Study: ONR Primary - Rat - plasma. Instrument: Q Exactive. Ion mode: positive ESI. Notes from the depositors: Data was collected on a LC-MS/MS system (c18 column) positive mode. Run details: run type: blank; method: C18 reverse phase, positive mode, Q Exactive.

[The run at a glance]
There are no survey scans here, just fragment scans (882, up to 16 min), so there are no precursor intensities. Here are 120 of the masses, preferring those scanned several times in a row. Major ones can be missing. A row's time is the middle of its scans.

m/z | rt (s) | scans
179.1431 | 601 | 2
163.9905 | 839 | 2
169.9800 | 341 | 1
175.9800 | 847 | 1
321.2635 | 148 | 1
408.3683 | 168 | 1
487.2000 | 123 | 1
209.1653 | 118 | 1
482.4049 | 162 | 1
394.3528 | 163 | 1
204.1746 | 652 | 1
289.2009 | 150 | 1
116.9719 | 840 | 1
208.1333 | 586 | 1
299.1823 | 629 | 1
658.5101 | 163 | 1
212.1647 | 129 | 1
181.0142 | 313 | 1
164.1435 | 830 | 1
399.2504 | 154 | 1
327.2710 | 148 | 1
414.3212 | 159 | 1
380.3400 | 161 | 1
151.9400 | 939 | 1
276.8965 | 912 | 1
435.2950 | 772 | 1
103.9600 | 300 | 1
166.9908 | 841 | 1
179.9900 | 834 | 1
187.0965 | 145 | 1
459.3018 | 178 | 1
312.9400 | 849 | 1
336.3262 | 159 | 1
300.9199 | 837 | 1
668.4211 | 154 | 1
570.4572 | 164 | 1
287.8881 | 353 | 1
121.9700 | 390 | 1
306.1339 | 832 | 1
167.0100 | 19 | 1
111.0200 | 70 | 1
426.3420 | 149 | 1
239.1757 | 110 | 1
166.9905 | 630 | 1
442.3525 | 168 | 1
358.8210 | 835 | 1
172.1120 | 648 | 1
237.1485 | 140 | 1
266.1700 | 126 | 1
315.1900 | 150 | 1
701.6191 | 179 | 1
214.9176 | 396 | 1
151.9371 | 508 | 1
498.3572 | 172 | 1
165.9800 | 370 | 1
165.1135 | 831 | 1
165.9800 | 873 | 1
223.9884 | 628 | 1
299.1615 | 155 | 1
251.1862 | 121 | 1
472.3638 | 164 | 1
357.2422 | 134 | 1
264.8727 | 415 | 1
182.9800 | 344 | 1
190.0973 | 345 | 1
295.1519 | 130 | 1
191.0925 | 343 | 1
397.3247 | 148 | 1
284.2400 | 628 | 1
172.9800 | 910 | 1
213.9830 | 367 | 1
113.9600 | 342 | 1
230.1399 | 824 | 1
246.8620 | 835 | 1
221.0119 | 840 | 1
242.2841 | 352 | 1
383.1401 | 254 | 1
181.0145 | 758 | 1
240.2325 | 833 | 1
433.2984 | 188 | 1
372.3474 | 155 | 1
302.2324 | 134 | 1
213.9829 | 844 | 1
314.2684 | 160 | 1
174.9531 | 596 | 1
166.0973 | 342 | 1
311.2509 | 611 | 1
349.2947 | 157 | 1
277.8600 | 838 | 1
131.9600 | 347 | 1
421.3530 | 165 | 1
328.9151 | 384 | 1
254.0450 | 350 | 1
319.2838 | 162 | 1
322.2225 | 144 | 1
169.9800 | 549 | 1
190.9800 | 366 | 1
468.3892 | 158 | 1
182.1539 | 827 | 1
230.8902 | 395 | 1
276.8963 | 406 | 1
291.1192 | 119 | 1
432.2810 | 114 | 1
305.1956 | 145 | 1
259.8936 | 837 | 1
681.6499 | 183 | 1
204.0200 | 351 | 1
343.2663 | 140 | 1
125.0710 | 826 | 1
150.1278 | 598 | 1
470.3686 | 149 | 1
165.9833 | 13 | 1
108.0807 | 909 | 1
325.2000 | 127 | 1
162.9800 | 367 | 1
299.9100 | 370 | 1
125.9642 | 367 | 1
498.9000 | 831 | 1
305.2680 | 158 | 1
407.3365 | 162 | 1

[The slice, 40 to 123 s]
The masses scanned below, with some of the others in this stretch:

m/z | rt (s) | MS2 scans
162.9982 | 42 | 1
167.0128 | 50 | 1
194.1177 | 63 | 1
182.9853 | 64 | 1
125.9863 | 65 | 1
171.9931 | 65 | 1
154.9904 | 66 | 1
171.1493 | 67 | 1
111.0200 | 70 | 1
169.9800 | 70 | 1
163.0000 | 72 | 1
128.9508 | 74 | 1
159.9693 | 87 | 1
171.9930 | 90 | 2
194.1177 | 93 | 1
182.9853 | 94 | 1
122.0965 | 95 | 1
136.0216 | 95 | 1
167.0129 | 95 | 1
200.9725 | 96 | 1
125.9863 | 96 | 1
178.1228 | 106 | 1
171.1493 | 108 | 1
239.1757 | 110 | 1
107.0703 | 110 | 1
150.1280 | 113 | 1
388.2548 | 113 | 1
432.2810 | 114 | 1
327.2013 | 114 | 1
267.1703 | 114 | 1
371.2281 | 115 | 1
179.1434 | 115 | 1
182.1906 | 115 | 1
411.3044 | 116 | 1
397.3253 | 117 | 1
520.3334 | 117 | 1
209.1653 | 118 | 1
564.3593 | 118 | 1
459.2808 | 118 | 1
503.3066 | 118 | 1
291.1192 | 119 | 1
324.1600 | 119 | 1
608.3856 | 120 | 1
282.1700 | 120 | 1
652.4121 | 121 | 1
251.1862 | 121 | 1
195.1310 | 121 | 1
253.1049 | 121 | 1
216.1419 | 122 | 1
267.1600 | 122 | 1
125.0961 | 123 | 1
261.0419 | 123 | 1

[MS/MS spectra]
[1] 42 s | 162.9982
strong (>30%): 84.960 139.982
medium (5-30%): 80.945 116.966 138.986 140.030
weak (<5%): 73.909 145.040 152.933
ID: Likely inorganic or metal-containing ion.

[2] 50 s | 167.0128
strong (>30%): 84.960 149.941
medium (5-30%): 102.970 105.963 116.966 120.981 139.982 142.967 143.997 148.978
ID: Likely inorganic or metal-containing ion.

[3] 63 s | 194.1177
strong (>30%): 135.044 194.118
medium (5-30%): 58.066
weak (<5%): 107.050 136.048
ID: Tentatively (4-carboxyphenyl)methyl-trimethylazanium, C[N+](C)(C)Cc1ccc(C(=O)O)cc1 (C11H16NO2, [M]+).
Possible structures for C11H16NO2 [M]+ (probability):
(4-carboxyphenyl)methyl-trimethylazanium, C[N+](C)(C)Cc1ccc(C(=O)O)cc1 (0.58)
(3-carboxyphenyl)methyl-trimethylazanium, C[N+](C)(C)Cc1cccc(C(=O)O)c1 (0.06)
other (0.36)
Assigned peaks:
m/z 58.066 C3H8N+
m/z 107.050 C7H7O+ loss of C4H9NO
m/z 135.044 C8H7O2+ loss of C3H9N
m/z 194.118 C11H16NO2+ precursor

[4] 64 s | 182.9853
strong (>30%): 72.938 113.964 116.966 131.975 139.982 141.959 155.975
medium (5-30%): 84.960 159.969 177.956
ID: Likely inorganic or metal-containing ion.

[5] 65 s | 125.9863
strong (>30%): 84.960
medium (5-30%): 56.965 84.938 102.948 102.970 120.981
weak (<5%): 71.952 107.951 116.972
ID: Likely inorganic or metal-containing ion.

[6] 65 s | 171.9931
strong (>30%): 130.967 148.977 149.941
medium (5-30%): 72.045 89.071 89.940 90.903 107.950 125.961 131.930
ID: Likely inorganic or metal-containing ion.

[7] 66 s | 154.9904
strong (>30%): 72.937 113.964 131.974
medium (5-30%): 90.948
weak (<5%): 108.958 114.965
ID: Likely inorganic or metal-containing ion.

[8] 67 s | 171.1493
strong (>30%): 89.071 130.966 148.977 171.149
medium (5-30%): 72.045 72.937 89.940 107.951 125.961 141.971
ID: Best ion formula, uncertain: C9H19N2O+. Some main peaks are unassigned, so the spectrum may be mixed.

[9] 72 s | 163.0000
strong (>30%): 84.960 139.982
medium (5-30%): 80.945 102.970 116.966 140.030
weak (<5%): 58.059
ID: Likely inorganic or metal-containing ion.

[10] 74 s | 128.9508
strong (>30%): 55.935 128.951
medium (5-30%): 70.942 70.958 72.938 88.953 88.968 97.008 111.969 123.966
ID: Likely inorganic or metal-containing ion.

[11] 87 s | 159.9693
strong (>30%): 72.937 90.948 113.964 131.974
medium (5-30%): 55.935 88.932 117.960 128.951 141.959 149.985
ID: Likely inorganic or metal-containing ion.

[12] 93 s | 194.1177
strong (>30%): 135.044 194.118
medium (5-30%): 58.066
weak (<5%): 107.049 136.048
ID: Tentatively (4-carboxyphenyl)methyl-trimethylazanium, C[N+](C)(C)Cc1ccc(C(=O)O)cc1 (C11H16NO2, [M]+).
Possible structures for C11H16NO2 [M]+ (probability):
(4-carboxyphenyl)methyl-trimethylazanium, C[N+](C)(C)Cc1ccc(C(=O)O)cc1 (0.58)
(3-carboxyphenyl)methyl-trimethylazanium, C[N+](C)(C)Cc1cccc(C(=O)O)c1 (0.06)
other (0.36)
Assigned peaks:
m/z 58.066 C3H8N+
m/z 107.049 C7H7O+ loss of C4H9NO
m/z 135.044 C8H7O2+ loss of C3H9N
m/z 194.118 C11H16NO2+ precursor

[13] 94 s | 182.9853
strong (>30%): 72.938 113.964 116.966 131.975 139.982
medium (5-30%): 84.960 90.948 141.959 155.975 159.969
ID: Likely inorganic or metal-containing ion.

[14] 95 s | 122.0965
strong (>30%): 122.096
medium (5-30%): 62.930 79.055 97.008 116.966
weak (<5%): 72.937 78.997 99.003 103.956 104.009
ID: Best ion formula, uncertain: C8H12N+. The call may need more than this one scan.

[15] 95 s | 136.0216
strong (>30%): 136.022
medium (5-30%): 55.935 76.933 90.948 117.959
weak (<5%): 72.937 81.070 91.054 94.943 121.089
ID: Likely inorganic or metal-containing ion.

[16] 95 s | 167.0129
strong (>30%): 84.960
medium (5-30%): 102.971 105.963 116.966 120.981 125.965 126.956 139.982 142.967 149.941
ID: Likely inorganic or metal-containing ion.

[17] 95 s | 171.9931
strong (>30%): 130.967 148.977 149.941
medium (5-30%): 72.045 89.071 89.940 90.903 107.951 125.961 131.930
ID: Likely inorganic or metal-containing ion.

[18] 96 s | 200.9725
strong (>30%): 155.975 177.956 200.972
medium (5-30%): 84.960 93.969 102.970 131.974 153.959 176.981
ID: Likely inorganic or metal-containing ion.

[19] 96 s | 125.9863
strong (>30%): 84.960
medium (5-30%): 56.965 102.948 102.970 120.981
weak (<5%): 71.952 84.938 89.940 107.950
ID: Likely inorganic or metal-containing ion.

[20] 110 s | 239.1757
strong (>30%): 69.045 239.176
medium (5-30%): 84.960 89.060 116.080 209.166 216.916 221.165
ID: C13H23N2O2+; most likely C13H22N2O2 as [M+H]+. No structure assigned.
Possible structures for C13H22N2O2 [M+H]+ (probability):
10-imidazol-1-yldecanoic acid, O=C(O)CCCCCCCCCn1ccnc1 (0.48)
8-imidazol-1-yl-8-methylnonanoic acid, CC(C)(CCCCCCC(=O)O)n1ccnc1 (0.05)
other (0.47)
Assigned peaks:
m/z 69.045 C3H5N2+
m/z 209.166 C12H21N2O+ loss of CH2O
m/z 221.165 C13H21N2O+ loss of H2O
m/z 239.176 C13H23N2O2+ precursor

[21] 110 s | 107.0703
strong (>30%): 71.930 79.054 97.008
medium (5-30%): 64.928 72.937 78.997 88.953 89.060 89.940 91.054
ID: Best ion formula, uncertain: C4H11O3+. The call may need more than this one scan. Some main peaks are unassigned, so the spectrum may be mixed.

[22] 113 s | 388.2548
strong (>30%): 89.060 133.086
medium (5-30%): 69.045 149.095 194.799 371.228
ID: [M+NH4]+ of C16H34O9, probably Octaethylene glycol, OCCOCCOCCOCCOCCOCCOCCOCCO. Class: Organooxygen compounds.
Possible structures for C16H34O9 [M+NH4]+ (probability):
Octaethylene glycol, OCCOCCOCCOCCOCCOCCOCCOCCO (0.88)
other (0.12)
Assigned peaks:
m/z 89.060 C4H9O2+
m/z 133.086 C6H13O3+
m/z 371.228 C16H35O9+ loss of NH3

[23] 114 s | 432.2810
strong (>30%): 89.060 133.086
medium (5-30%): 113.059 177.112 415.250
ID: Tentatively Nonaethylene glycol, OCCOCCOCCOCCOCCOCCOCCOCCOCCO (C18H38O10, [M+NH4]+). Class: Organooxygen compounds.
Possible structures for C18H38O10 [M+NH4]+ (probability):
Nonaethylene glycol, OCCOCCOCCOCCOCCOCCOCCOCCOCCO (0.52)
other (0.48)
Assigned peaks:
m/z 89.060 C4H9O2+
m/z 113.059 C6H9O2+
m/z 133.086 C6H13O3+
m/z 177.112 C8H17O4+

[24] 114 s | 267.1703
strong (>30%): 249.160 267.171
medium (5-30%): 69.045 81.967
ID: Best ion formula, uncertain: C14H23N2O3+.
Assigned peaks:
m/z 69.045 C3H5N2+
m/z 249.160 C14H21N2O2+ loss of H2O
m/z 267.171 C14H23N2O3+ precursor

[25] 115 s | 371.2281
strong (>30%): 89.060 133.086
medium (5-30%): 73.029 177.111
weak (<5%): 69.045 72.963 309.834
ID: Appears at about the same time as scan 22, and the two masses fit one molecule, C16H34O9, as [M+NH4]+ there and [M+H]+ here. Tentatively Octaethylene glycol, OCCOCCOCCOCCOCCOCCOCCOCCO (C16H34O9, [M+H]+).
Possible structures for C16H34O9 [M+H]+ (probability):
Octaethylene glycol, OCCOCCOCCOCCOCCOCCOCCOCCO (0.65)
other (0.35)
Assigned peaks:
m/z 73.029 C3H5O2+
m/z 89.060 C4H9O2+
m/z 133.086 C6H13O3+
m/z 177.111 C8H17O4+

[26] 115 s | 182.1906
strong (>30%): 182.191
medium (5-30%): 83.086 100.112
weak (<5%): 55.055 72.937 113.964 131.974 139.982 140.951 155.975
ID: Composition C12H24N+; not identified further. Class: Organonitrogen compounds.
Assigned peaks:
m/z 55.055 C4H7+
m/z 83.086 C6H11+ loss of C6H13N
m/z 100.112 C6H14N+ loss of C6H10
m/z 182.191 C12H24N+ precursor

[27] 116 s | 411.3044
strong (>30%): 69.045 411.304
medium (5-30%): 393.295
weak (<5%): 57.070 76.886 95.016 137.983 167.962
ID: Tentative formulas, best first: C23H43N2O2S+ 0.32; C19H43N2O7+ 0.08. Precursor loses H2O to 393.295. By mass alone: 69.045 C3H5N2+, 57.070 C4H9+.

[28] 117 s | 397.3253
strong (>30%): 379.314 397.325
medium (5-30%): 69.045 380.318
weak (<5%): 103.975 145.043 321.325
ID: Tentative formulas, best first: C23H45N2OS+ 0.32. Precursor loses H2O to 379.314. By mass alone: 69.045 C3H5N2+.

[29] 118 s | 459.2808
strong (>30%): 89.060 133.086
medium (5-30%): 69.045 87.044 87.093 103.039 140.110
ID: [M+H]+ of C20H42O11, probably decaethylene glycol, OCCOCCOCCOCCOCCOCCOCCOCCOCCOCCO. Class: Organooxygen compounds.
Possible structures for C20H42O11 [M+H]+ (probability):
decaethylene glycol, OCCOCCOCCOCCOCCOCCOCCOCCOCCOCCO (0.88)
other (0.12)
Assigned peaks:
m/z 87.044 C4H7O2+
m/z 89.060 C4H9O2+
m/z 103.039 C4H7O3+
m/z 133.086 C6H13O3+

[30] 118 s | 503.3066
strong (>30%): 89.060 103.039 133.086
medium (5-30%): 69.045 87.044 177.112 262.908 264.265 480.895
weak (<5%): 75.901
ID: Best structure, with high confidence: undecaethylene glycol, OCCOCCOCCOCCOCCOCCOCCOCCOCCOCCOCCO (C22H46O12, [M+H]+). Class: Organooxygen compounds.
Possible structures for C22H46O12 [M+H]+ (probability):
undecaethylene glycol, OCCOCCOCCOCCOCCOCCOCCOCCOCCOCCOCCO (0.96)
other (0.04)
Assigned peaks:
m/z 87.044 C4H7O2+
m/z 89.060 C4H9O2+
m/z 103.039 C4H7O3+
m/z 133.086 C6H13O3+
m/z 177.112 C8H17O4+

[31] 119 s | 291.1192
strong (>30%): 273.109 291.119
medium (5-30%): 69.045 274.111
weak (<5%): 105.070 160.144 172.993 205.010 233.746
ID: Precursor loses H2O to 273.109. By mass alone: 69.045 C3H5N2+.

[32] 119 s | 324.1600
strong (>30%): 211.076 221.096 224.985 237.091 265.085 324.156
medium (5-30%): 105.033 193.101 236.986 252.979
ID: Precursor loses C3H9N to 265.085.

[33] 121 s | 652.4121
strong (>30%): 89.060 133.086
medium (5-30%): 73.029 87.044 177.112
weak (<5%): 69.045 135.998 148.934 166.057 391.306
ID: [M+NH4]+ of C28H58O15, probably HO-PEG14-OH, OCCOCCOCCOCCOCCOCCOCCOCCOCCOCCOCCOCCOCCOCCO. Class: Organooxygen compounds.
Possible structures for C28H58O15 [M+NH4]+ (probability):
HO-PEG14-OH, OCCOCCOCCOCCOCCOCCOCCOCCOCCOCCOCCOCCOCCOCCO (0.84)
other (0.16)
Assigned peaks:
m/z 73.029 C3H5O2+
m/z 87.044 C4H7O2+
m/z 89.060 C4H9O2+
m/z 133.086 C6H13O3+
m/z 177.112 C8H17O4+

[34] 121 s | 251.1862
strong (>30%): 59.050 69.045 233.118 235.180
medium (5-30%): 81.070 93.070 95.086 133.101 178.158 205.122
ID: By mass alone: 69.045 C3H5N2+, 59.050 C3H7O+.

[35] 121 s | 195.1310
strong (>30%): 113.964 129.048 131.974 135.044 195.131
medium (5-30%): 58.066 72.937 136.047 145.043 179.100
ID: Not annotated.

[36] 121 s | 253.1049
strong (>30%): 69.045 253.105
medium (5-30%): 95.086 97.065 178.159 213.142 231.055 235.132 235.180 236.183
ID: Best ion formula, uncertain: C11H18NaO5+. The call may need more than this one scan.

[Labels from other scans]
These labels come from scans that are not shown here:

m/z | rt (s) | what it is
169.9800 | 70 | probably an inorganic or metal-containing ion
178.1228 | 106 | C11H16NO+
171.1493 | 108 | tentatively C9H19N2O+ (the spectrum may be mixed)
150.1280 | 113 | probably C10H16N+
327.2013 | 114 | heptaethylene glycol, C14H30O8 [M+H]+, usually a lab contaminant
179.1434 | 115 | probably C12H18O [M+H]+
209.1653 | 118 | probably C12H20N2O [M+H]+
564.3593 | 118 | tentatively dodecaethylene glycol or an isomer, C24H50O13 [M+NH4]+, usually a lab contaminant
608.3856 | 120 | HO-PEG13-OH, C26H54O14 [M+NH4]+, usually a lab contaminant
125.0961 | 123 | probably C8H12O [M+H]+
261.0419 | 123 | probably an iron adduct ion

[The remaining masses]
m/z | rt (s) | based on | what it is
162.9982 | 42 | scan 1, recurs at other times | probably an inorganic or metal-containing ion (perhaps background, or a peak's tail)
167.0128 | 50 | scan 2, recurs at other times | probably an inorganic or metal-containing ion (perhaps background, or a peak's tail)
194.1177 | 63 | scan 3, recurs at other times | tentatively (4-carboxyphenyl)methyl-trimethylazanium, C11H16NO2 [M]+, usually a lab contaminant (perhaps background, or a peak's tail)
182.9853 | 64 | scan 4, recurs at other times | probably an inorganic or metal-containing ion (perhaps background, or a peak's tail)
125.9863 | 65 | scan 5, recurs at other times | probably an inorganic or metal-containing ion (perhaps background, or a peak's tail)
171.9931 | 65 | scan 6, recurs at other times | probably an inorganic or metal-containing ion (perhaps background, or a peak's tail)
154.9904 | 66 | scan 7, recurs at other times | probably an inorganic or metal-containing ion (perhaps background, or a peak's tail)
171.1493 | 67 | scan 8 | tentatively C9H19N2O+ (the spectrum may be mixed)
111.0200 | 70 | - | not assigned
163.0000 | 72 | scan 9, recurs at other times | probably an inorganic or metal-containing ion (perhaps background, or a peak's tail)
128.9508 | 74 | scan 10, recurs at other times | probably an inorganic or metal-containing ion (perhaps background, or a peak's tail)
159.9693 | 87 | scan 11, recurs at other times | probably an inorganic or metal-containing ion (perhaps background, or a peak's tail)
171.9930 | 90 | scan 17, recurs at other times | probably an inorganic or metal-containing ion (perhaps background, or a peak's tail)
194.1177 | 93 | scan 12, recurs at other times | tentatively (4-carboxyphenyl)methyl-trimethylazanium, C11H16NO2 [M]+, usually a lab contaminant (perhaps background, or a peak's tail)
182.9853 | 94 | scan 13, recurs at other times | probably an inorganic or metal-containing ion (perhaps background, or a peak's tail)
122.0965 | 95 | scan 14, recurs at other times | tentatively C8H12N+ (perhaps background, or a peak's tail)
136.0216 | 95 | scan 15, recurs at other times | probably an inorganic or metal-containing ion (perhaps background, or a peak's tail)
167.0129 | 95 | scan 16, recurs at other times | probably an inorganic or metal-containing ion (perhaps background, or a peak's tail)
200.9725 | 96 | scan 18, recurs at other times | probably an inorganic or metal-containing ion (perhaps background, or a peak's tail)
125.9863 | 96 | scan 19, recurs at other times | probably an inorganic or metal-containing ion (perhaps background, or a peak's tail)
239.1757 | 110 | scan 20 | probably C13H22N2O2 [M+H]+
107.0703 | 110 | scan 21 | tentatively C4H11O3+ (the spectrum may be mixed)
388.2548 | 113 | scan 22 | likely Octaethylene glycol, C16H34O9 [M+NH4]+, usually a lab contaminant
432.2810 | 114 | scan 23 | tentatively Nonaethylene glycol, C18H38O10 [M+NH4]+, usually a lab contaminant
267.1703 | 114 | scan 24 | tentatively C14H23N2O3+
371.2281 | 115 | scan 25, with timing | probably [M+H]+ of the molecule that gives 388.2548 (likely Octaethylene glycol), usually a lab contaminant
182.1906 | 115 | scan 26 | C12H24N+
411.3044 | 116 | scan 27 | not assigned
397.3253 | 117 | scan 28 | not assigned
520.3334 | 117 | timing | probably [M+NH4]+ of the molecule that gives 503.3066 (undecaethylene glycol), usually a lab contaminant
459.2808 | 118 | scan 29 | likely decaethylene glycol, C20H42O11 [M+H]+, usually a lab contaminant
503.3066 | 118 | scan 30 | undecaethylene glycol, C22H46O12 [M+H]+, usually a lab contaminant
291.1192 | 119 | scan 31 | not assigned
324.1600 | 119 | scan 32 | not assigned
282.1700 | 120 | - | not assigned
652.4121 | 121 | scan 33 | likely HO-PEG14-OH, C28H58O15 [M+NH4]+, usually a lab contaminant
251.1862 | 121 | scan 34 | not assigned
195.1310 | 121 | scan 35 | not assigned
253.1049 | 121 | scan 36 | tentatively C11H18NaO5+
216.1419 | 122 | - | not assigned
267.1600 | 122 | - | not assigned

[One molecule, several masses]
- At 113 s, 2 masses probably come from one molecule, likely Octaethylene glycol (C16H34O9), usually a lab contaminant: 388.2548 [M+NH4]+ and 371.2281 [M+H]+.
- At 118 s, 2 masses probably come from one molecule, undecaethylene glycol (C22H46O12), usually a lab contaminant: 503.3066 [M+H]+ and 520.3334 [M+NH4]+.